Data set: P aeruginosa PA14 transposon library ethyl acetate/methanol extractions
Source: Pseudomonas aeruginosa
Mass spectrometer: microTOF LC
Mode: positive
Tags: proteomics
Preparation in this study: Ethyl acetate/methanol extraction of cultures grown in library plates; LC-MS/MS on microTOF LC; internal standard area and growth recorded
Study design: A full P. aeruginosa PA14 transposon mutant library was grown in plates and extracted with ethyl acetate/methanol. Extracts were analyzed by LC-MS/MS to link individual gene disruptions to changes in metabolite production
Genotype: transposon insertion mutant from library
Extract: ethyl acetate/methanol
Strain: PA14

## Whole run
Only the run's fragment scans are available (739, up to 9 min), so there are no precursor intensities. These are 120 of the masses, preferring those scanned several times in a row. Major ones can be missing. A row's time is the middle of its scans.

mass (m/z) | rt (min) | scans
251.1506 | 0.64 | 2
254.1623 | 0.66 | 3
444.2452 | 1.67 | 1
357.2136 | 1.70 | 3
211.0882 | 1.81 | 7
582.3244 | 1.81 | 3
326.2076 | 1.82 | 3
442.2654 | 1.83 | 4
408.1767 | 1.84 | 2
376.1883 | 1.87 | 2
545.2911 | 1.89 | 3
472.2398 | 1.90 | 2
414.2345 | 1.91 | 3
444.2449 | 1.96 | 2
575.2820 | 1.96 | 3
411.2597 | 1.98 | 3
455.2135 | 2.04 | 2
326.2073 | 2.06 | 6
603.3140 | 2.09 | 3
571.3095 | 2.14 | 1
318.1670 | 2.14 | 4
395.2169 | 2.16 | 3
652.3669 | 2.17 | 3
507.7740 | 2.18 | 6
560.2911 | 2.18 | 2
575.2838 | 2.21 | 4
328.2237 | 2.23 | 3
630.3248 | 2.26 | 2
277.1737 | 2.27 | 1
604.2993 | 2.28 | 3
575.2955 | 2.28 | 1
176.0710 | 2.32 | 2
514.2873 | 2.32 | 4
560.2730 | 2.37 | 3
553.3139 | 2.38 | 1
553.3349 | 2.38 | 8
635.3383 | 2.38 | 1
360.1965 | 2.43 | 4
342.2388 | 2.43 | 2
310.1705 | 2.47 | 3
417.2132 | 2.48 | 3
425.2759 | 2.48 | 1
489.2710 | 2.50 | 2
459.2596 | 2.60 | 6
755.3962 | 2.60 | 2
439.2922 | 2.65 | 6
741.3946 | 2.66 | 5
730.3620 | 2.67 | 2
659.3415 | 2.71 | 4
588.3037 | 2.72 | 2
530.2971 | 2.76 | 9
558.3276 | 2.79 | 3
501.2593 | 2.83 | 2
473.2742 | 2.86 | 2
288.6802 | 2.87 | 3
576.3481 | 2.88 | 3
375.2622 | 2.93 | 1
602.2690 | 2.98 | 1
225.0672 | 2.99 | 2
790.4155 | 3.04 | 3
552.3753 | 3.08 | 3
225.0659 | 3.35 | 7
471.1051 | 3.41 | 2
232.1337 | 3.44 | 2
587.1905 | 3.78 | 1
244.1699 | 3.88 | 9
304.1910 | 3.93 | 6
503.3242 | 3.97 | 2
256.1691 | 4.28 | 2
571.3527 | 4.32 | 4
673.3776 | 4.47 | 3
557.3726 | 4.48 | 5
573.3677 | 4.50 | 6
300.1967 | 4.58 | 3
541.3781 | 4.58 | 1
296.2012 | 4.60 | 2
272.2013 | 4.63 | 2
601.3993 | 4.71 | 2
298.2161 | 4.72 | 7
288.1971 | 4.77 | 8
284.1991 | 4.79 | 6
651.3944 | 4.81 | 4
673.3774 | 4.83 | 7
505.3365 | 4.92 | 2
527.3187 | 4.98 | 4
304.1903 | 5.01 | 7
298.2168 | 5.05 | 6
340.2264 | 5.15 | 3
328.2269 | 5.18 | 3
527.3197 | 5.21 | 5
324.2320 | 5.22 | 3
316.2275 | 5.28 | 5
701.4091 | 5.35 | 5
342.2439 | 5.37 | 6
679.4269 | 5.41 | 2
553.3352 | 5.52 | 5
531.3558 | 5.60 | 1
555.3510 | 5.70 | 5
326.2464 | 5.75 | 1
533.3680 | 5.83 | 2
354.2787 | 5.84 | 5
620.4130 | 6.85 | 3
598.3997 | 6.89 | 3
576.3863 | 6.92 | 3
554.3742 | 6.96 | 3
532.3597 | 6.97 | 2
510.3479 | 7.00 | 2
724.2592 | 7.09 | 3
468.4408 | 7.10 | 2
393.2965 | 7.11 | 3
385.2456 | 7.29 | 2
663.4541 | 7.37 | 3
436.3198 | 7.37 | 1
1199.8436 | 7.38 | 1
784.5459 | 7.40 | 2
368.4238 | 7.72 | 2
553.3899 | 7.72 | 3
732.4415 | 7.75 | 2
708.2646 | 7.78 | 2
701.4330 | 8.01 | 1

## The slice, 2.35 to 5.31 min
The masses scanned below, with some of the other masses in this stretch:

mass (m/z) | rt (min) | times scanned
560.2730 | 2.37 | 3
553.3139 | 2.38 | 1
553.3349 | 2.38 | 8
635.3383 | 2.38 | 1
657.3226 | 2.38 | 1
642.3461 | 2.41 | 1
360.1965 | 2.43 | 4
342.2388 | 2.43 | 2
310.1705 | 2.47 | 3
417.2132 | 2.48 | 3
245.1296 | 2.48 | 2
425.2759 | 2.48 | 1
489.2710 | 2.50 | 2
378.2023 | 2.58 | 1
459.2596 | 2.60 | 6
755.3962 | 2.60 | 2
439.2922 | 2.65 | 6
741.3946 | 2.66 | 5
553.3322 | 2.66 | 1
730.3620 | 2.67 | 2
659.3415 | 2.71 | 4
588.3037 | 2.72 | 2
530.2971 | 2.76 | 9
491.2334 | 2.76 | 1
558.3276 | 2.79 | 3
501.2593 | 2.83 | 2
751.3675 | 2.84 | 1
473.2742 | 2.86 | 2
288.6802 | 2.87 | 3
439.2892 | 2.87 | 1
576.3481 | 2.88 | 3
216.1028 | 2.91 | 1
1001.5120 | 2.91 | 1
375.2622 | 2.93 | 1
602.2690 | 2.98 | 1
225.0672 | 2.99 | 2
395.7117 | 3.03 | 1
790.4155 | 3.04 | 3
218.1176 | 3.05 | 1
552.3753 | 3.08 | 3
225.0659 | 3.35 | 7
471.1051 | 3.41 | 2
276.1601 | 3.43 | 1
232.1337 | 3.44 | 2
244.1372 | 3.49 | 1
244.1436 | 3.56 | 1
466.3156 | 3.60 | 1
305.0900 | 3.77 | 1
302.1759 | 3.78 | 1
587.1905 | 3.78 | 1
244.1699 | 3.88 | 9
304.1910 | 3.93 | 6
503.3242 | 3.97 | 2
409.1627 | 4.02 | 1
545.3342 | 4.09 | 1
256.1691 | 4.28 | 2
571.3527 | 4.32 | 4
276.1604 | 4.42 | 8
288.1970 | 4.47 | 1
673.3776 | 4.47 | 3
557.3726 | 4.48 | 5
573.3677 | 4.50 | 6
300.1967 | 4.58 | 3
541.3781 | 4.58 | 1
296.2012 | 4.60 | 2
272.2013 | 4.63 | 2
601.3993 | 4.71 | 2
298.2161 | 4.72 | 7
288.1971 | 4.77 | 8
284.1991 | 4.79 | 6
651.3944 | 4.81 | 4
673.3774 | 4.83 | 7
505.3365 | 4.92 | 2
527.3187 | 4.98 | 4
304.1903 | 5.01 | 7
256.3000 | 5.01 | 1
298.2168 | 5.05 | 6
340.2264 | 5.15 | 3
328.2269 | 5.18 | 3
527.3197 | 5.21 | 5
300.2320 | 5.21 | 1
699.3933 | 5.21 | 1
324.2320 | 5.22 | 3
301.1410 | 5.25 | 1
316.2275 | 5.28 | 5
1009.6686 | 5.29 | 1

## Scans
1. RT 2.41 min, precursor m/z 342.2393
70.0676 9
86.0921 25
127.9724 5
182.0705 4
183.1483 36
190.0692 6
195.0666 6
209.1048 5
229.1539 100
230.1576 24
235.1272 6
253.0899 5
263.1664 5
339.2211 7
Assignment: Tentatively diprotin A, CCC(C)C(N)C(=O)N1CCCC1C(=O)NC(C(=O)O)C(C)CC or a related isomer (C17H31N3O4, [M+H]+). Confidence 0.58. Likely class: Carboxylic acids and derivatives.
Structure candidates for C17H31N3O4 [M+H]+, most likely first: diprotin A, CCC(C)C(N)C(=O)N1CCCC1C(=O)NC(C(=O)O)C(C)CC: 22%; Leu-Pro-Ile, CCC(C)C(NC(=O)C1CCCN1C(=O)C(N)CC(C)C)C(=O)O: 3%; Ile-Pro-Leu, CCC(C)C(N)C(=O)N1CCCC1C(=O)NC(CC(C)C)C(=O)O: 3%; other: 72%
Fragment ions: 263.1664 C16H23O3+; 229.1539 C11H21N2O3+; 183.1483 C10H19N2O+

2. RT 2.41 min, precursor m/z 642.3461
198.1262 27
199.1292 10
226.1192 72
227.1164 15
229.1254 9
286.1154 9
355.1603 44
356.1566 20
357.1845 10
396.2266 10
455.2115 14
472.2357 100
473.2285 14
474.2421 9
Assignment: Ion C28H48N7O10+, likely [M+H]+ of C28H47N7O10; structure open. This scan alone may not settle the call. Confidence 0.82.
Fragment ions: 226.1192 C10H16N3O3+; 198.1262 C14H16N+

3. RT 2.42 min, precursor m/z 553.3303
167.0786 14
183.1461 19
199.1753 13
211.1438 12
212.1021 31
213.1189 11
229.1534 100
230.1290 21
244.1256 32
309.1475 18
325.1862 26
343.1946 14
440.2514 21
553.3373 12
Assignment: Ion C26H45N6O7+, likely [M+H]+ of C26H44N6O7; structure open. This scan alone may not settle the call. Confidence 0.90.
Structure candidates for C26H44N6O7 [M+H]+, most likely first: CC(C)CC(N)C(=O)N1CCCC1C(=O)NC(C(=O)N1CCCC1C(=O)NC(CCC(N)=O)C(=O)O)C(C)C: 43%; CCC(C)C(N)C(=O)N1CCCC1C(=O)NC(C(=O)N1CCCC1C(=O)NC(CCC(N)=O)C(=O)O)C(C)C (in silico): 6%; other: 51%
Fragment ions: 553.3373 C26H45N6O7+ (precursor); 309.1475 C15H21N2O5+; 244.1256 C5H18N5O6+; 230.1290 C13H16N3O+; 229.1534 C11H21N2O3+; 213.1189 C5H17N4O5+; 212.1021 C9H14N3O3+; 211.1438 C11H19N2O2+

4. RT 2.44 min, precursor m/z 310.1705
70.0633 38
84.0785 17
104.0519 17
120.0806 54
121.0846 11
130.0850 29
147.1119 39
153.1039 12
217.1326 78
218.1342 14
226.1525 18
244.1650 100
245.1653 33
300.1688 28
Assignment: Ion formula probably C19H21FN3+. This scan alone may not settle the call. Some main peaks are unassigned, so the spectrum may be mixed.

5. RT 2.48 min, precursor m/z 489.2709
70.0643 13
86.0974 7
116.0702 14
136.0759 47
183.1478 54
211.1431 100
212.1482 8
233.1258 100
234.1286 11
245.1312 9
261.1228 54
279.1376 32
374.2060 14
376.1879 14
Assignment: Ion C25H37N4O6+, likely [M+H]+ of C25H36N4O6; structure open. This scan alone may not settle the call. Confidence 0.75.
Structure candidates for C25H36N4O6 [M+H]+, most likely first: CC(C)CC(N)C(=O)N1CCCC1C(=O)NC(Cc1ccc(O)cc1)C(=O)N1CCCC1C(=O)O: 24%; CCC(C)C(N)C(=O)N1CCCC1C(=O)NC(Cc1ccc(O)cc1)C(=O)N1CCCC1C(=O)O (in silico): 4%; other: 72%
Fragment ions: 374.2060 C20H28N3O4+; 279.1376 C19H19O2+; 261.1228 C14H17N2O3+; 211.1431 C11H19N2O2+; 183.1478 C10H19N2O+; 136.0759 C8H10NO+; 116.0702 C5H10NO2+; 86.0974 C5H12N+; 70.0643 C4H8N+

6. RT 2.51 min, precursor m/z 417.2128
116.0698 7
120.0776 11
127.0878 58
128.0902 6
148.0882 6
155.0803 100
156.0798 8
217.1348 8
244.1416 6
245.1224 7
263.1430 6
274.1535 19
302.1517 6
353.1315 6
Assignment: Ion formula probably C21H29N4O5+. Confidence 0.58.
Structure candidates for C21H28N4O5 [M+H]+, most likely first: NC(Cc1ccccc1)C(=O)N1CCCC1C(=O)NCC(=O)N1CCCC1C(=O)O: 9%; NCC(=O)N1CCCC1C(=O)NC(Cc1ccccc1)C(=O)N1CCCC1C(=O)O (in silico): 6%; CC=C(NC(=O)C(C)N)C(=O)NC(Cc1ccccc1)C(=O)N1CCCC1C(=O)O (in silico): 3%; other: 82%
Fragment ions: 302.1517 C16H20N3O3+; 274.1535 C15H20N3O2+; 263.1430 C19H19O+; 245.1224 C9H17N4O4+; 217.1348 C13H17N2O+; 156.0798 C11H10N+; 155.0803 C7H11N2O2+; 127.0878 C6H11N2O+; 120.0776 C3H10N3O2+; 116.0698 C5H10NO2+

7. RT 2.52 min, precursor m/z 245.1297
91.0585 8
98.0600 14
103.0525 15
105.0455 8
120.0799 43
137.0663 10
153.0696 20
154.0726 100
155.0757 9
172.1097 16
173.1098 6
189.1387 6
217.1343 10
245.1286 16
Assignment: [M+H]+ of C14H16N2O2; probably cyclo(L-Phe-D-Pro), O=C1NC(Cc2ccccc2)C(=O)N2CCCC12 or a near isomer. Confidence 0.81. Likely class: Carboxylic acids and derivatives.
Fragment ions: 245.1286 C14H17N2O2+ (precursor); 217.1343 C13H17N2O+ loss of CO; 189.1387 C12H17N2+ loss of C2O2; 153.0696 C12H9+ loss of C2H8N2O2; 120.0799 C8H10N+; 105.0455 C6H5N2+; 103.0525 C8H7+; 98.0600 C5H8NO+

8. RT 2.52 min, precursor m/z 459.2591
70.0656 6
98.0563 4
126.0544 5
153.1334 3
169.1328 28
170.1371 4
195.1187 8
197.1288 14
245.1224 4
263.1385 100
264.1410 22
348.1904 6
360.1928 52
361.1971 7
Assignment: Ion formula probably C24H35N4O5+. This scan alone may not settle the call. Confidence 0.76.
Structure candidates for C24H34N4O5 [M+H]+, most likely first: CC(C)C(N)C(=O)N1CCCC1C(=O)N1CCCC1C(=O)NC(Cc1ccccc1)C(=O)O (in silico): 8%; CC(C)C(NC(=O)C1CCCN1)C(=O)N1CCCC1C(=O)NC(Cc1ccccc1)C(=O)O (in silico): 3%; CC(C)C(N)C(=O)N1CCCC1C(=O)NC(Cc1ccccc1)C(=O)N1CCCC1C(=O)O (in silico): 3%; other: 86%
Fragment ions: 360.1928 C19H26N3O4+ loss of C5H9NO; 348.1904 C18H26N3O4+; 263.1385 C14H19N2O3+; 197.1288 C10H17N2O2+; 195.1187 C15H15+; 169.1328 C9H17N2O+; 126.0544 C6H8NO2+; 70.0656 C4H8N+

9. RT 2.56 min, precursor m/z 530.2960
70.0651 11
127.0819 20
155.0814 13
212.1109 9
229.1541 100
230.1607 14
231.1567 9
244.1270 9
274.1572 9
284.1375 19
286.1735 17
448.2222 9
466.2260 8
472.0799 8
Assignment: Tentatively CCC(C)C(NC(=O)C1CCCN1C(=O)CNC(=O)C1CCCN1C(=O)C(N)Cc1ccccc1)C(=O)O or a related isomer (C27H39N5O6, [M+H]+). Confidence 0.51. Likely class: Polypeptides. This scan alone may not settle the call.
Structure candidates for C27H39N5O6 [M+H]+, most likely first: CCC(C)C(NC(=O)C1CCCN1C(=O)CNC(=O)C1CCCN1C(=O)C(N)Cc1ccccc1)C(=O)O: 29%; CC(C)CC(NC(=O)C1CCCN1C(=O)CNC(=O)C1CCCN1C(=O)C(N)Cc1ccccc1)C(=O)O (in silico): 7%; CCC(C)C(NC(=O)C1CCCN1C(=O)C(Cc1ccccc1)NC(=O)C1CCCN1C(=O)CN)C(=O)O: 3%; other: 61%
Fragment ions: 230.1607 C9H20N5O2+; 229.1541 C11H21N2O3+; 155.0814 C7H11N2O2+; 70.0651 C4H8N+

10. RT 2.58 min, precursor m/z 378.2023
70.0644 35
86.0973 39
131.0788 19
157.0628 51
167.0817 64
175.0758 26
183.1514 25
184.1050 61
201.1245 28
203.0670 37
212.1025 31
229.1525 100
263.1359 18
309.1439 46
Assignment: Likely magnesium adduct ion: MgC18H30N2O5+. Confidence 0.60.

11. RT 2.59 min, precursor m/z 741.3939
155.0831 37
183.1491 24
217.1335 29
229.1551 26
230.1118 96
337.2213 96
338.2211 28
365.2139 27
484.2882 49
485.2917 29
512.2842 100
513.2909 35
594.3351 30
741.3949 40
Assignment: Tentatively CCC(C)C(NC(=O)C1CCCN1C(=O)CNC(=O)C1CCCN1C(=O)C(N)Cc1ccccc1)C(=O)N1CCCC1C(=O)NC(CC(N)=O)C(=O)O or a related isomer (C36H52N8O9, [M+H]+). Confidence 0.51.
Fragment ions: 741.3949 C36H53N8O9+ (precursor); 229.1551 C11H21N2O3+; 217.1335 C13H17N2O+; 183.1491 C10H19N2O+; 155.0831 C7H11N2O2+

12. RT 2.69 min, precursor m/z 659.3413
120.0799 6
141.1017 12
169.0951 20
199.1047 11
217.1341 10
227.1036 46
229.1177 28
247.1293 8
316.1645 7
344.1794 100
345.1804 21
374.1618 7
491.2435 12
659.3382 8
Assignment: Ion formula probably C32H47N6O9+. Confidence 0.58.
Structure candidates for C32H46N6O9 [M+H]+, most likely first: CC(NC(=O)C1CCCN1)C(=O)NC(Cc1ccccc1)C(=O)N1CCCC1C(=O)NC(CCCCNC(=O)CCC(=O)O)C(=O)O (in silico): 11%; CC(NC(=O)C(N)C(C)C)C(=O)N1CCCC1C(=O)NC(Cc1ccccc1)C(=O)N1CCCC1C(=O)NC(CCC(=O)O)C(=O)O: 4%; other: 85%
Fragment ions: 659.3382 C32H47N6O9+ (precursor); 374.1618 C20H24NO6+; 217.1341 C13H17N2O+; 199.1047 C4H15N4O5+; 141.1017 C7H13N2O+; 120.0799 C8H10N+

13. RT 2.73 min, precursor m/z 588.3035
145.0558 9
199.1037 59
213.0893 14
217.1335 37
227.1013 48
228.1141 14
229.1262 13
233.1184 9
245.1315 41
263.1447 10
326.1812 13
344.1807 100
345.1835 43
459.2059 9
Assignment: Ion C29H42N5O8+, likely [M+H]+ of C29H41N5O8; structure open. This scan alone may not settle the call. Confidence 0.82.
Fragment ions: 263.1447 C19H19O+; 245.1315 C19H17+; 233.1184 C14H17O3+; 228.1141 C13H14N3O+; 227.1013 C10H15N2O4+; 217.1335 C13H17N2O+; 199.1037 C4H15N4O5+

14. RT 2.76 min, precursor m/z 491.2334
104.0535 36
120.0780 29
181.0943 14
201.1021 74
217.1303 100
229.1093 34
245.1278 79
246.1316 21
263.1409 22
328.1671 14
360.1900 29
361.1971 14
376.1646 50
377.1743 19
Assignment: Ion formula probably C24H35N4O5S+. Confidence 0.58.
Structure candidates for C24H34N4O5S [M+H]+, most likely first: CSCCC(N)C(=O)N1CCCC1C(=O)NC(Cc1ccccc1)C(=O)N1CCCC1C(=O)O (in silico): 11%; other: 89%
Fragment ions: 360.1900 C19H26N3O4+; 245.1278 C14H17N2O2+; 217.1303 C8H17N4O3+; 201.1021 C12H13N2O+; 181.0943 C4H13N4O4+; 104.0535 C4H10NS+

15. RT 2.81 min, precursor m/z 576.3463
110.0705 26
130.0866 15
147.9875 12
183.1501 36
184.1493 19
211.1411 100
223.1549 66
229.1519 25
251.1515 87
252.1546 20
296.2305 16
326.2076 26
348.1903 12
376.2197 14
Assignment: Ion formula probably C28H46N7O6+. Confidence 0.58.
Structure candidates for C28H45N7O6 [M+H]+, most likely first: CC(C)CC(NC(=O)C1CCCN1C(=O)C(CC(C)C)NC(=O)C(N)Cc1cnc[nH]1)C(=O)N1CCCC1C(=O)O: 17%; CC(C)CC(N)C(=O)NC(Cc1cnc[nH]1)C(=O)N1CCCC1C(=O)NC(CC(C)C)C(=O)N1CCCC1C(=O)O (in silico): 8%; other: 75%
Fragment ions: 229.1519 C11H21N2O3+; 211.1411 C6H19N4O4+; 183.1501 C10H19N2O+; 147.9875 C3H2NO6+; 130.0866 C6H12NO2+; 110.0705 C5H8N3+

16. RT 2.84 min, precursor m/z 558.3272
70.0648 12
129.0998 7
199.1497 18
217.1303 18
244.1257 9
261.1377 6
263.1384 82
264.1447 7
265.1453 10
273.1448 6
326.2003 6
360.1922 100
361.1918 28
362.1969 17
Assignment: Tentatively CC(C)C(N)C(=O)NC(C(=O)N1CCCC1C(=O)N1CCCC1C(=O)NC(Cc1ccccc1)C(=O)O)C(C)C or a related isomer (C29H43N5O6, [M+H]+). Confidence 0.68. Likely class: Polypeptides. This scan alone may not settle the call.
Fragment ions: 360.1922 C19H26N3O4+; 273.1448 C12H21N2O5+; 263.1384 C14H19N2O3+; 261.1377 C18H17N2+; 244.1257 C5H18N5O6+; 217.1303 C8H17N4O3+; 199.1497 C15H19+; 70.0648 C4H8N+

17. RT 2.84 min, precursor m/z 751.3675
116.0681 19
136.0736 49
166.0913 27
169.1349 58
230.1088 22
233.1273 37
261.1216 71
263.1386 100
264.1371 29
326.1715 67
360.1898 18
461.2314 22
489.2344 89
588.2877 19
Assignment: Ion formula probably C38H51N6O10+. Confidence 0.58.
Structure candidates for C38H50N6O10 [M+H]+, most likely first: CC(C)C(NC(=O)C(N)Cc1ccc(O)cc1)C(=O)N1CCCC1C(=O)NC(CCC(=O)O)C(=O)N1CCCC1C(=O)NC(Cc1ccccc1)C(=O)O: 14%; beta-Casomorphin (1-6), CC(C)C(NC(=O)C(Cc1ccccc1)NC(=O)C1CCCN1C(=O)C(N)Cc1ccc(O)cc1)C(=O)NC(CCC(=O)O)C(=O)N1CCCC1C(=O)O: 8%; CC(C)C(NC(=O)C1CCCN1C(=O)C(N)Cc1ccc(O)cc1)C(=O)NC(CCC(=O)O)C(=O)N1CCCC1C(=O)NC(Cc1ccccc1)C(=O)O: 5%; other: 73%
Fragment ions: 263.1386 C14H19N2O3+; 233.1273 C13H17N2O2+; 169.1349 C9H17N2O+

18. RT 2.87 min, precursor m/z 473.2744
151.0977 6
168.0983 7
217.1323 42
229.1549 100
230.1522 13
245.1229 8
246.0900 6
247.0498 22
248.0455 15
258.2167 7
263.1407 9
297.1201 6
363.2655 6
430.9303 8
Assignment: Ion C25H37N4O5+, likely [M+H]+ of C25H36N4O5; structure open. Confidence 0.85. Likely class: Polypeptides. This scan alone may not settle the call.
Structure candidates for C25H36N4O5 [M+H]+, most likely first: CCC(C)C(NC(=O)C1CCCN1C(=O)C(Cc1ccccc1)NC(=O)C1CCCN1)C(=O)O (in silico): 15%; CC(C)CC(NC(=O)C1CCCN1C(=O)C(Cc1ccccc1)NC(=O)C1CCCN1)C(=O)O (in silico): 3%; other: 82%
Fragment ions: 363.2655 C21H35N2O3+; 258.2167 C13H28N3O2+; 245.1229 C9H17N4O4+; 229.1549 C11H21N2O3+; 217.1323 C13H17N2O+; 168.0983 C4H14N3O4+

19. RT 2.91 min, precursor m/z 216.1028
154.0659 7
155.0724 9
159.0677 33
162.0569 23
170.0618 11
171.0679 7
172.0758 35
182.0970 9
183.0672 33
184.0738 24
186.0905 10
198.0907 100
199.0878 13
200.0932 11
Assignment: Ion C13H14NO2+, likely [M+H]+ of C13H13NO2; structure open. Confidence 0.72.
Fragment ions: 198.0907 C13H12NO+ loss of H2O; 186.0905 C12H12NO+ loss of CH2O; 172.0758 C11H10NO+ loss of C2H4O; 170.0618 C11H8NO+ loss of C2H6O; 154.0659 C11H8N+ loss of C2H6O2

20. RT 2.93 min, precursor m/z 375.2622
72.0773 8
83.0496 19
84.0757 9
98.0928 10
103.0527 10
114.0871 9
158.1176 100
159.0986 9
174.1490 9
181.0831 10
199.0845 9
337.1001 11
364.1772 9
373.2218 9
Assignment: Ion formula probably C22H35N2O3+. Confidence 0.58.
Fragment ions: 199.0845 C12H11N2O+; 174.1490 C9H20NO2+; 158.1176 C8H16NO2+; 103.0527 C8H7+; 83.0496 C5H7O+

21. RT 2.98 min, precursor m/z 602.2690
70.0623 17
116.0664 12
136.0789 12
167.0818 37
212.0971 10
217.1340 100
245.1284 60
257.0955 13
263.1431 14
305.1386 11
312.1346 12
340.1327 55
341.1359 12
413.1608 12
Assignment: Ion C29H40N5O7S+, likely [M+H]+ of C29H39N5O7S; structure open. This scan alone may not settle the call. Confidence 0.85.
Structure candidates for C29H39N5O7S [M+H]+, most likely first: CSCCC(NC(=O)C1CCC(=O)N1)C(=O)N1CCCC1C(=O)NC(Cc1ccccc1)C(=O)N1CCCC1C(=O)O (in silico): 18%; other: 82%
Fragment ions: 245.1284 C14H17N2O2+; 217.1340 C13H17N2O+; 167.0818 C8H11N2O2+; 136.0789 C5H14NOS+

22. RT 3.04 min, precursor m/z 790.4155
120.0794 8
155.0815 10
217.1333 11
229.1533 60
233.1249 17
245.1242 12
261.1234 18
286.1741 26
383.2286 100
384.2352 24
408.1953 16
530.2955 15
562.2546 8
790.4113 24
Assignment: Tentatively CCC(C)C(NC(=O)C1CCCN1C(=O)CNC(=O)C1CCCN1C(=O)C(Cc1ccccc1)NC(=O)C1CCCN1C(=O)C(N)Cc1ccc(O)cc1)C(=O)O or a related isomer (C41H55N7O9, [M+H]+). Confidence 0.68.
Fragment ions: 790.4113 C41H56N7O9+ (precursor); 261.1234 C14H17N2O3+; 245.1242 C9H17N4O4+; 233.1249 C8H17N4O4+; 229.1533 C11H21N2O3+; 217.1333 C13H17N2O+; 155.0815 C7H11N2O2+; 120.0794 C8H10N+

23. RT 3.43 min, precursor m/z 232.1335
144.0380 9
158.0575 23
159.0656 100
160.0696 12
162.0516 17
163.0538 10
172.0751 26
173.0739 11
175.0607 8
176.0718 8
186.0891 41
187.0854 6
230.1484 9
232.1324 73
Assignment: Ion formula C14H18NO2+; adduct and structure open. This scan alone may not settle the call. Some main peaks are unassigned, so the spectrum may be mixed.

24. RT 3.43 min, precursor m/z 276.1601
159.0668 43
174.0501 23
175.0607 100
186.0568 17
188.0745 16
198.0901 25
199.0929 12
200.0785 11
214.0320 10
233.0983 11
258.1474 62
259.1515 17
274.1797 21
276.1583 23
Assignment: Ion formula probably C16H22NO3+. Confidence 0.64.
Fragment ions: 276.1583 C16H22NO3+ (precursor); 258.1474 C16H20NO2+ loss of H2O; 198.0901 C13H12NO+

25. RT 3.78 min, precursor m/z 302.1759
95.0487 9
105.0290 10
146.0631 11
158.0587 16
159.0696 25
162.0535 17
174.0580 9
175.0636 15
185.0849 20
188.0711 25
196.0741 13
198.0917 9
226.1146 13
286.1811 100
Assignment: Ion formula C18H24NO3+; adduct and structure open.

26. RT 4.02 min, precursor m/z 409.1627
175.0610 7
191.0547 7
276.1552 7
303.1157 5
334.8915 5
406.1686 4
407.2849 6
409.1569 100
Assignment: Ion formula C22H26NaO6+; adduct and structure open. This ion alone may not settle the call.

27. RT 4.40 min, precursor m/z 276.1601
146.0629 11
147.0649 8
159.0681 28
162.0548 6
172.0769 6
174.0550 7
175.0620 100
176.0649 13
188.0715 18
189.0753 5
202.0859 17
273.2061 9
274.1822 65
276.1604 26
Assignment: Ion C16H22NO3+, likely [M+H]+ of C16H21NO3; structure open. Confidence 0.88. Likely class: Quinolines and derivatives.
Structure candidates, most likely first: 2-heptyl-1,3-dihydroxyquinolin-4-one, CCCCCCCc1c(O)c(=O)c2ccccc2n1O as [M+H]+: 14%; 1-hydroxy-2-(7-hydroxyheptyl)quinolin-1-ium-4-ol, OCCCCCCCc1cc(O)c2ccccc2[n+]1O as [M+H]+: 11%; 3-hydroxy-2-(7-hydroxyheptyl)-1H-quinolin-4-one, OCCCCCCCc1nc2ccccc2c(O)c1O as [M+H]+ (in silico): 11%; other: 64%
Fragment ions: 276.1604 C16H22NO3+ (precursor); 202.0859 C12H12NO2+ loss of C4H10O; 188.0715 C11H10NO2+ loss of C5H12O; 174.0550 C10H8NO2+; 172.0769 C11H10NO+; 162.0548 C9H8NO2+

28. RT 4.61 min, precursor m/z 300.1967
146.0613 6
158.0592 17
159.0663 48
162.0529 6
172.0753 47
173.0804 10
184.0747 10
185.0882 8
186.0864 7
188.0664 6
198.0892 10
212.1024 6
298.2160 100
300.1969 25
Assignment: Likely calcium adduct ion: CaC18H30N+. Confidence 0.54.

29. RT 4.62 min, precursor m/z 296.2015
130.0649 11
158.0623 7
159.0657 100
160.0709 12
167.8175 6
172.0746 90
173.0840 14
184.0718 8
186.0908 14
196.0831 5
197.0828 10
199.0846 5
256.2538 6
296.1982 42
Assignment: Ion formula probably C20H26NO+. Confidence 0.71. Likely class: Quinolines and derivatives.
Fragment ions: 296.1982 C20H26NO+ (precursor); 186.0908 C12H12NO+; 172.0746 C11H10NO+; 130.0649 C9H8N+

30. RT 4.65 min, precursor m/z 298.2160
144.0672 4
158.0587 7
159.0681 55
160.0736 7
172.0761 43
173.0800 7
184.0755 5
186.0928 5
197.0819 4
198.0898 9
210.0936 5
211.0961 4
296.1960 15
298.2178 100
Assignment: Tentatively CCCCCCCCC=CCc1cc(=O)c2ccccc2[nH]1 or a related isomer (C20H27NO, [M+H]+). Confidence 0.64. Likely class: Quinolines and derivatives.
Structure candidates for C20H27NO [M+H]+, most likely first: CCCCCCCCC=CCc1cc(=O)c2ccccc2[nH]1: 50%; 2-[(E)-dec-1-enyl]-1-methylquinolin-4-one, CCCCCCCCC=Cc1cc(=O)c2ccccc2n1C: 6%; 2-octyl-1-prop-1-enylquinolin-4-one, CC=Cn1c(CCCCCCCC)cc(=O)c2ccccc21: 4%; other: 40%
Fragment ions: 298.2178 C20H28NO+ (precursor); 198.0898 C13H12NO+; 186.0928 C12H12NO+; 184.0755 C12H10NO+; 172.0761 C11H10NO+; 158.0587 C10H8NO+

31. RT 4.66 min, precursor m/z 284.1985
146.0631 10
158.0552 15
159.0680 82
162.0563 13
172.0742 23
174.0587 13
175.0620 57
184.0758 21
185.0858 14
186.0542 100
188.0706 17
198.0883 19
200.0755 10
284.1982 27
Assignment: Ion C19H26NO+, likely [M+H]+ of C19H25NO; structure open. Some main peaks are unassigned, so the spectrum may be mixed.

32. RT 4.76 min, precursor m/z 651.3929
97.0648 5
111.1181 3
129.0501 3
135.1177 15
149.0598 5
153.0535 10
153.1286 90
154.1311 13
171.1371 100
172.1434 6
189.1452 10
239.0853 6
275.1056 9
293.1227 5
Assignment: Tentatively Rha-Rha-C10-C10, CCCCCCCC(CC(=O)O)OC(=O)CC(CCCCCCC)OC1OC(C)C(O)C(O)C1OC1OC(C)C(O)C(O)C1O or a related isomer (C32H58O13, [M+H]+). Confidence 0.60. Likely class: Fatty Acyls.
Fragment ions: 293.1227 C12H21O8+; 275.1056 C19H15O2+; 239.0853 C19H11+; 171.1371 C10H19O2+; 153.1286 C10H17O+; 153.0535 C8H9O3+; 149.0598 C9H9O2+; 135.1177 C10H15+; 97.0648 C6H9O+

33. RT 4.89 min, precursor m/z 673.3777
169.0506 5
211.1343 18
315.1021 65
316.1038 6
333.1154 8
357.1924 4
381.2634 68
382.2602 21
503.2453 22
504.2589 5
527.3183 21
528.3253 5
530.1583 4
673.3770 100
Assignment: Elutes with scan 32, and the two masses fit one molecule, C32H58O13, as [M+H]+ there and [M+Na]+ here. Tentatively Rha-Rha-C10-C10, CCCCCCCC(CC(=O)O)OC(=O)CC(CCCCCCC)OC1OC(C)C(O)C(O)C1OC1OC(C)C(O)C(O)C1O or a related isomer (C32H58O13, [M+Na]+). Confidence 0.64. Likely class: Fatty Acyls.
Fragment ions: 673.3770 C32H58NaO13+ (precursor); 527.3183 C26H48NaO9+; 211.1343 C12H19O3+; 169.0506 C8H9O4+

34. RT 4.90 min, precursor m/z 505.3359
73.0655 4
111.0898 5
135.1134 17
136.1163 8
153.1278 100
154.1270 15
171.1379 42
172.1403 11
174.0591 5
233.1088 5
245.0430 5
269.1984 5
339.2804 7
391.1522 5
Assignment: Tentatively Rha-C10-C10, CCCCCCCC(CC(=O)O)OC(=O)CC(CCCCCCC)OC1OC(C)C(O)C(O)C1O or a related isomer (C26H48O9, [M+H]+). This scan alone may not settle the call. Confidence 0.52.
Structure candidates for C26H48O9 [M+H]+, most likely first: Rha-C10-C10, CCCCCCCC(CC(=O)O)OC(=O)CC(CCCCCCC)OC1OC(C)C(O)C(O)C1O: 30%; CCCCCCCCCCCC(CC(=O)O)OC(=O)CC(CCC)OC1OC(C)C(O)C(O)C1O: 5%; other: 65%
Fragment ions: 171.1379 C10H19O2+; 153.1278 C10H17O+; 73.0655 C4H9O+

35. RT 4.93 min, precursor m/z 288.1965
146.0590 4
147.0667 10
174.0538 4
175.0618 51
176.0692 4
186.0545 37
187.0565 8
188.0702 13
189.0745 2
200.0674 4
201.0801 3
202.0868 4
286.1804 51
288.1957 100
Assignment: Ion formula C18H26NO2+; adduct and structure open.

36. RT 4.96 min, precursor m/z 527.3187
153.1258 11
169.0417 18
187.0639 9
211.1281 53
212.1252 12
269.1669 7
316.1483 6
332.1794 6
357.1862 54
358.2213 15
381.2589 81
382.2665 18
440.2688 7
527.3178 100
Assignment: Comes out with scan 34, and together they fit one molecule, C26H48O9, as [M+H]+ there and [M+Na]+ here. [M+Na]+ of C26H48O9; probably Rha-C10-C10, CCCCCCCC(CC(=O)O)OC(=O)CC(CCCCCCC)OC1OC(C)C(O)C(O)C1O or a near isomer. Confidence 0.79.
Fragment ions: 527.3178 C26H48NaO9+ (precursor); 381.2589 C20H38NaO5+; 357.1862 C16H30NaO7+; 211.1281 C10H20NaO3+

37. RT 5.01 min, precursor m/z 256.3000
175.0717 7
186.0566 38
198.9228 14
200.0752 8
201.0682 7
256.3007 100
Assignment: Ion formula probably C17H38N+.

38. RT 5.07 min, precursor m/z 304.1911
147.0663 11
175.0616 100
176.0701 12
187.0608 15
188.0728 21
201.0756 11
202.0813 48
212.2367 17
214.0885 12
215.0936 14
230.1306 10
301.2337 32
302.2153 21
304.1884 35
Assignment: Ion formula probably C18H26NO3+.

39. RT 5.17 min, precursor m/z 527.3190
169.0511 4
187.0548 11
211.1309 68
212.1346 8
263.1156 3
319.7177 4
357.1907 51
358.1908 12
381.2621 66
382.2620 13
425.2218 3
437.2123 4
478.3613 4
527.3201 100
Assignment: [M+Na]+ of C26H48O9; probably Rha-C10-C10, CCCCCCCC(CC(=O)O)OC(=O)CC(CCCCCCC)OC1OC(C)C(O)C(O)C1O or a near isomer. Confidence 0.79. Likely class: Fatty Acyls.
Fragment ions: 527.3201 C26H48NaO9+ (precursor); 381.2621 C20H38NaO5+; 263.1156 C11H19O7+; 169.0511 C8H9O4+

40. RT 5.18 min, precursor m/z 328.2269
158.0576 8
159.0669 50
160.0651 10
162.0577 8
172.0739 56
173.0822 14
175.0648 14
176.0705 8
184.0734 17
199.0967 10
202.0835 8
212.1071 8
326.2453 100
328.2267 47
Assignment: Ion C21H30NO2+, likely [M+H]+ of C21H29NO2; structure open. Confidence 0.79. Likely class: Quinolines and derivatives.
Structure candidates for C21H29NO2 [M+H]+, most likely first: 1-hydroxy-3-methyl-2-[(E)-undec-2-enyl]quinolin-4-one, CCCCCCCCC=CCc1c(C)c(=O)c2ccccc2n1O: 12%; CCCCCCC=CCCCCc1cc(O)c2ccccc2[n+]1[O-] (in silico): 10%; other: 78%
Fragment ions: 328.2267 C21H30NO2+ (precursor); 212.1071 C14H14NO+; 176.0705 C10H10NO2+; 172.0739 C11H10NO+

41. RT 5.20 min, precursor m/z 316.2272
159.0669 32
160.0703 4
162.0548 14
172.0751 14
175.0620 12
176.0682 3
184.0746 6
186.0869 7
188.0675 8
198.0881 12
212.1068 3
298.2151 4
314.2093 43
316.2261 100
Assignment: Ion C20H30NO2+, likely [M+H]+ of C20H29NO2; structure open.

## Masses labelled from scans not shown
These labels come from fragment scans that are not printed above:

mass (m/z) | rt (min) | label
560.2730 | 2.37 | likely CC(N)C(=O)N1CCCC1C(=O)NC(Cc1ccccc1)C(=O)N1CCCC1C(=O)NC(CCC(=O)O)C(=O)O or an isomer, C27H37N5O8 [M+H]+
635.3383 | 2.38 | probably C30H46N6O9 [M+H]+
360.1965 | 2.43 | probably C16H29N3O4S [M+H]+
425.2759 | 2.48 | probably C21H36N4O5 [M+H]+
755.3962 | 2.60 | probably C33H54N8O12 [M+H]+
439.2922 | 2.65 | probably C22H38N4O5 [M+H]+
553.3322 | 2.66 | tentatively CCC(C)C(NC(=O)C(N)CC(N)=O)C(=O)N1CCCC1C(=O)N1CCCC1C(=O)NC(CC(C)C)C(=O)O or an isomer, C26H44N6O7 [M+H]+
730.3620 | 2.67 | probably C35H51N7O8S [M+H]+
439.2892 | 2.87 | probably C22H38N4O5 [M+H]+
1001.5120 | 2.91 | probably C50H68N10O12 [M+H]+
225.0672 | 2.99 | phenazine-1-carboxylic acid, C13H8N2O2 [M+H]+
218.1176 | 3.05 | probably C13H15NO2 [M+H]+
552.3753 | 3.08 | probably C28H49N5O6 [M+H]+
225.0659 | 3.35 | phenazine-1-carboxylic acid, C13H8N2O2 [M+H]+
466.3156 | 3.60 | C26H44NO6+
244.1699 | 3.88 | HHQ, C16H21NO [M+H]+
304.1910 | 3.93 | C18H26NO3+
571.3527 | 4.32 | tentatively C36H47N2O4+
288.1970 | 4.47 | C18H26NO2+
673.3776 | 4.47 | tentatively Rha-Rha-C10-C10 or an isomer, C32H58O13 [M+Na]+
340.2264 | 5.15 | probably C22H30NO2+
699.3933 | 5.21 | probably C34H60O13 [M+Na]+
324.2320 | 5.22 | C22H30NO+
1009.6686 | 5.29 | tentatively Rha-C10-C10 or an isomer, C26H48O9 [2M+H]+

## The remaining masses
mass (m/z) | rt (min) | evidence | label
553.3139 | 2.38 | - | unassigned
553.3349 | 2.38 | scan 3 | probably C26H44N6O7 [M+H]+
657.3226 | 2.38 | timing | probably [M+Na]+ of the molecule that gives 635.3383 (C30H46N6O9)
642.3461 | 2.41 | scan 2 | probably C28H47N7O10 [M+H]+
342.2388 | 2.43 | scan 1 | tentatively diprotin A or an isomer, C17H31N3O4 [M+H]+
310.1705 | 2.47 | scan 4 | tentatively C19H21FN3+ (the spectrum may be mixed)
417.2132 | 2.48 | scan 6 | tentatively C21H29N4O5+
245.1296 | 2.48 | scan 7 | likely cyclo(L-Phe-D-Pro) or an isomer, C14H16N2O2 [M+H]+
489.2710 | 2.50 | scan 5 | probably C25H36N4O6 [M+H]+
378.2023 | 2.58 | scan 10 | probably a magnesium adduct ion
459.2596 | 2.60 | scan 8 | tentatively C24H35N4O5+
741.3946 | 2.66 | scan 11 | tentatively CCC(C)C(NC(=O)C1CCCN1C(=O)CNC(=O)C1CCCN1C(=O)C(N)Cc1ccccc1)C(=O)N1CCCC1C(=O)NC(CC(N)=O)C(=O)O or an isomer, C36H52N8O9 [M+H]+
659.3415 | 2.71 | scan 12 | tentatively C32H47N6O9+
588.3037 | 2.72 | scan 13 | probably C29H41N5O8 [M+H]+
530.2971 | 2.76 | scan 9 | tentatively CCC(C)C(NC(=O)C1CCCN1C(=O)CNC(=O)C1CCCN1C(=O)C(N)Cc1ccccc1)C(=O)O or an isomer, C27H39N5O6 [M+H]+
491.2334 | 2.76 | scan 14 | tentatively C24H35N4O5S+
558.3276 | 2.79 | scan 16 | tentatively CC(C)C(N)C(=O)NC(C(=O)N1CCCC1C(=O)N1CCCC1C(=O)NC(Cc1ccccc1)C(=O)O)C(C)C or an isomer, C29H43N5O6 [M+H]+
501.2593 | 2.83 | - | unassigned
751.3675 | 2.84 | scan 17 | tentatively C38H51N6O10+
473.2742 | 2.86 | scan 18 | probably C25H36N4O5 [M+H]+
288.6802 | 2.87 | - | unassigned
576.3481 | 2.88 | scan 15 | tentatively C28H46N7O6+
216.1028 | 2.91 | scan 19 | probably C13H13NO2 [M+H]+
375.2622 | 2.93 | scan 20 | tentatively C22H35N2O3+
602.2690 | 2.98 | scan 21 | probably C29H39N5O7S [M+H]+
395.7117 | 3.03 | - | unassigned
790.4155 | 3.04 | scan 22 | tentatively CCC(C)C(NC(=O)C1CCCN1C(=O)CNC(=O)C1CCCN1C(=O)C(Cc1ccccc1)NC(=O)C1CCCN1C(=O)C(N)Cc1ccc(O)cc1)C(=O)O or an isomer, C41H55N7O9 [M+H]+
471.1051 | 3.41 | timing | probably [2M+Na]+ of the molecule that gives 225.0659 (phenazine-1-carboxylic acid)
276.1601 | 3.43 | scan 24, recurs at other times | tentatively C16H22NO3+ (perhaps background, or a peak's tail)
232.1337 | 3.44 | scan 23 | probably C14H18NO2+ (the spectrum may be mixed)
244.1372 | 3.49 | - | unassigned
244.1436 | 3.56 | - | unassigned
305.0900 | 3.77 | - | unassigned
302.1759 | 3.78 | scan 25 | probably C18H24NO3+
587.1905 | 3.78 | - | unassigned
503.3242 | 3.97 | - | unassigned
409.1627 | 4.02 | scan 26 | probably C22H26NaO6+
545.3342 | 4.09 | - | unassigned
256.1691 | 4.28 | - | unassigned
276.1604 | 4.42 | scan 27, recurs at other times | probably C16H21NO3 [M+H]+ (perhaps background, or a peak's tail)
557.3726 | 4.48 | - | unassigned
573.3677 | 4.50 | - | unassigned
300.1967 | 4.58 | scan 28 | probably a calcium adduct ion
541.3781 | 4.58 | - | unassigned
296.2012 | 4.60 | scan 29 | tentatively C20H26NO+
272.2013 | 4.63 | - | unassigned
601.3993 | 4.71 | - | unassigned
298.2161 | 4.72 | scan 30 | tentatively CCCCCCCCC=CCc1cc(=O)c2ccccc2[nH]1 or an isomer, C20H27NO [M+H]+
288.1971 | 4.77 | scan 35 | probably C18H26NO2+
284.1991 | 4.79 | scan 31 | probably C19H25NO [M+H]+ (the spectrum may be mixed)
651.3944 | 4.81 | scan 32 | tentatively Rha-Rha-C10-C10 or an isomer, C32H58O13 [M+H]+
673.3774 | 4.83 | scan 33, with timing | probably [M+Na]+ of the molecule that gives 651.3944 (tentatively Rha-Rha-C10-C10 or an isomer)
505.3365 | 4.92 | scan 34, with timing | probably [M+H]+ of the molecule that gives 527.3187 (likely Rha-C10-C10 or an isomer)
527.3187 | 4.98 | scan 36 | likely Rha-C10-C10 or an isomer, C26H48O9 [M+Na]+
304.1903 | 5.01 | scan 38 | tentatively C18H26NO3+
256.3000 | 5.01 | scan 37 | tentatively C17H38N+
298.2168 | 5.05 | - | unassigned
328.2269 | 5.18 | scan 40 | probably C21H29NO2 [M+H]+
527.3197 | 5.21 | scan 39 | likely Rha-C10-C10 or an isomer, C26H48O9 [M+Na]+
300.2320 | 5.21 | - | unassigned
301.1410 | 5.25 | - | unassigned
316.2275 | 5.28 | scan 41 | probably C20H29NO2 [M+H]+

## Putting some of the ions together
- At 2.38 min, 2 masses probably come from one molecule, C30H46N6O9: 635.3383 [M+H]+ and 657.3226 [M+Na]+.
- At 3.35 min, 2 masses probably come from one molecule, phenazine-1-carboxylic acid (C13H8N2O2): 225.0659 [M+H]+ and 471.1051 [2M+Na]+.
- At 4.81 min, 2 masses probably come from one molecule, tentatively Rha-Rha-C10-C10 or an isomer (C32H58O13): 651.3944 [M+H]+ and 673.3774 [M+Na]+.
- At 4.98 min, 2 masses probably come from one molecule, likely Rha-C10-C10 or an isomer (C26H48O9): 527.3187 [M+Na]+ and 505.3365 [M+H]+.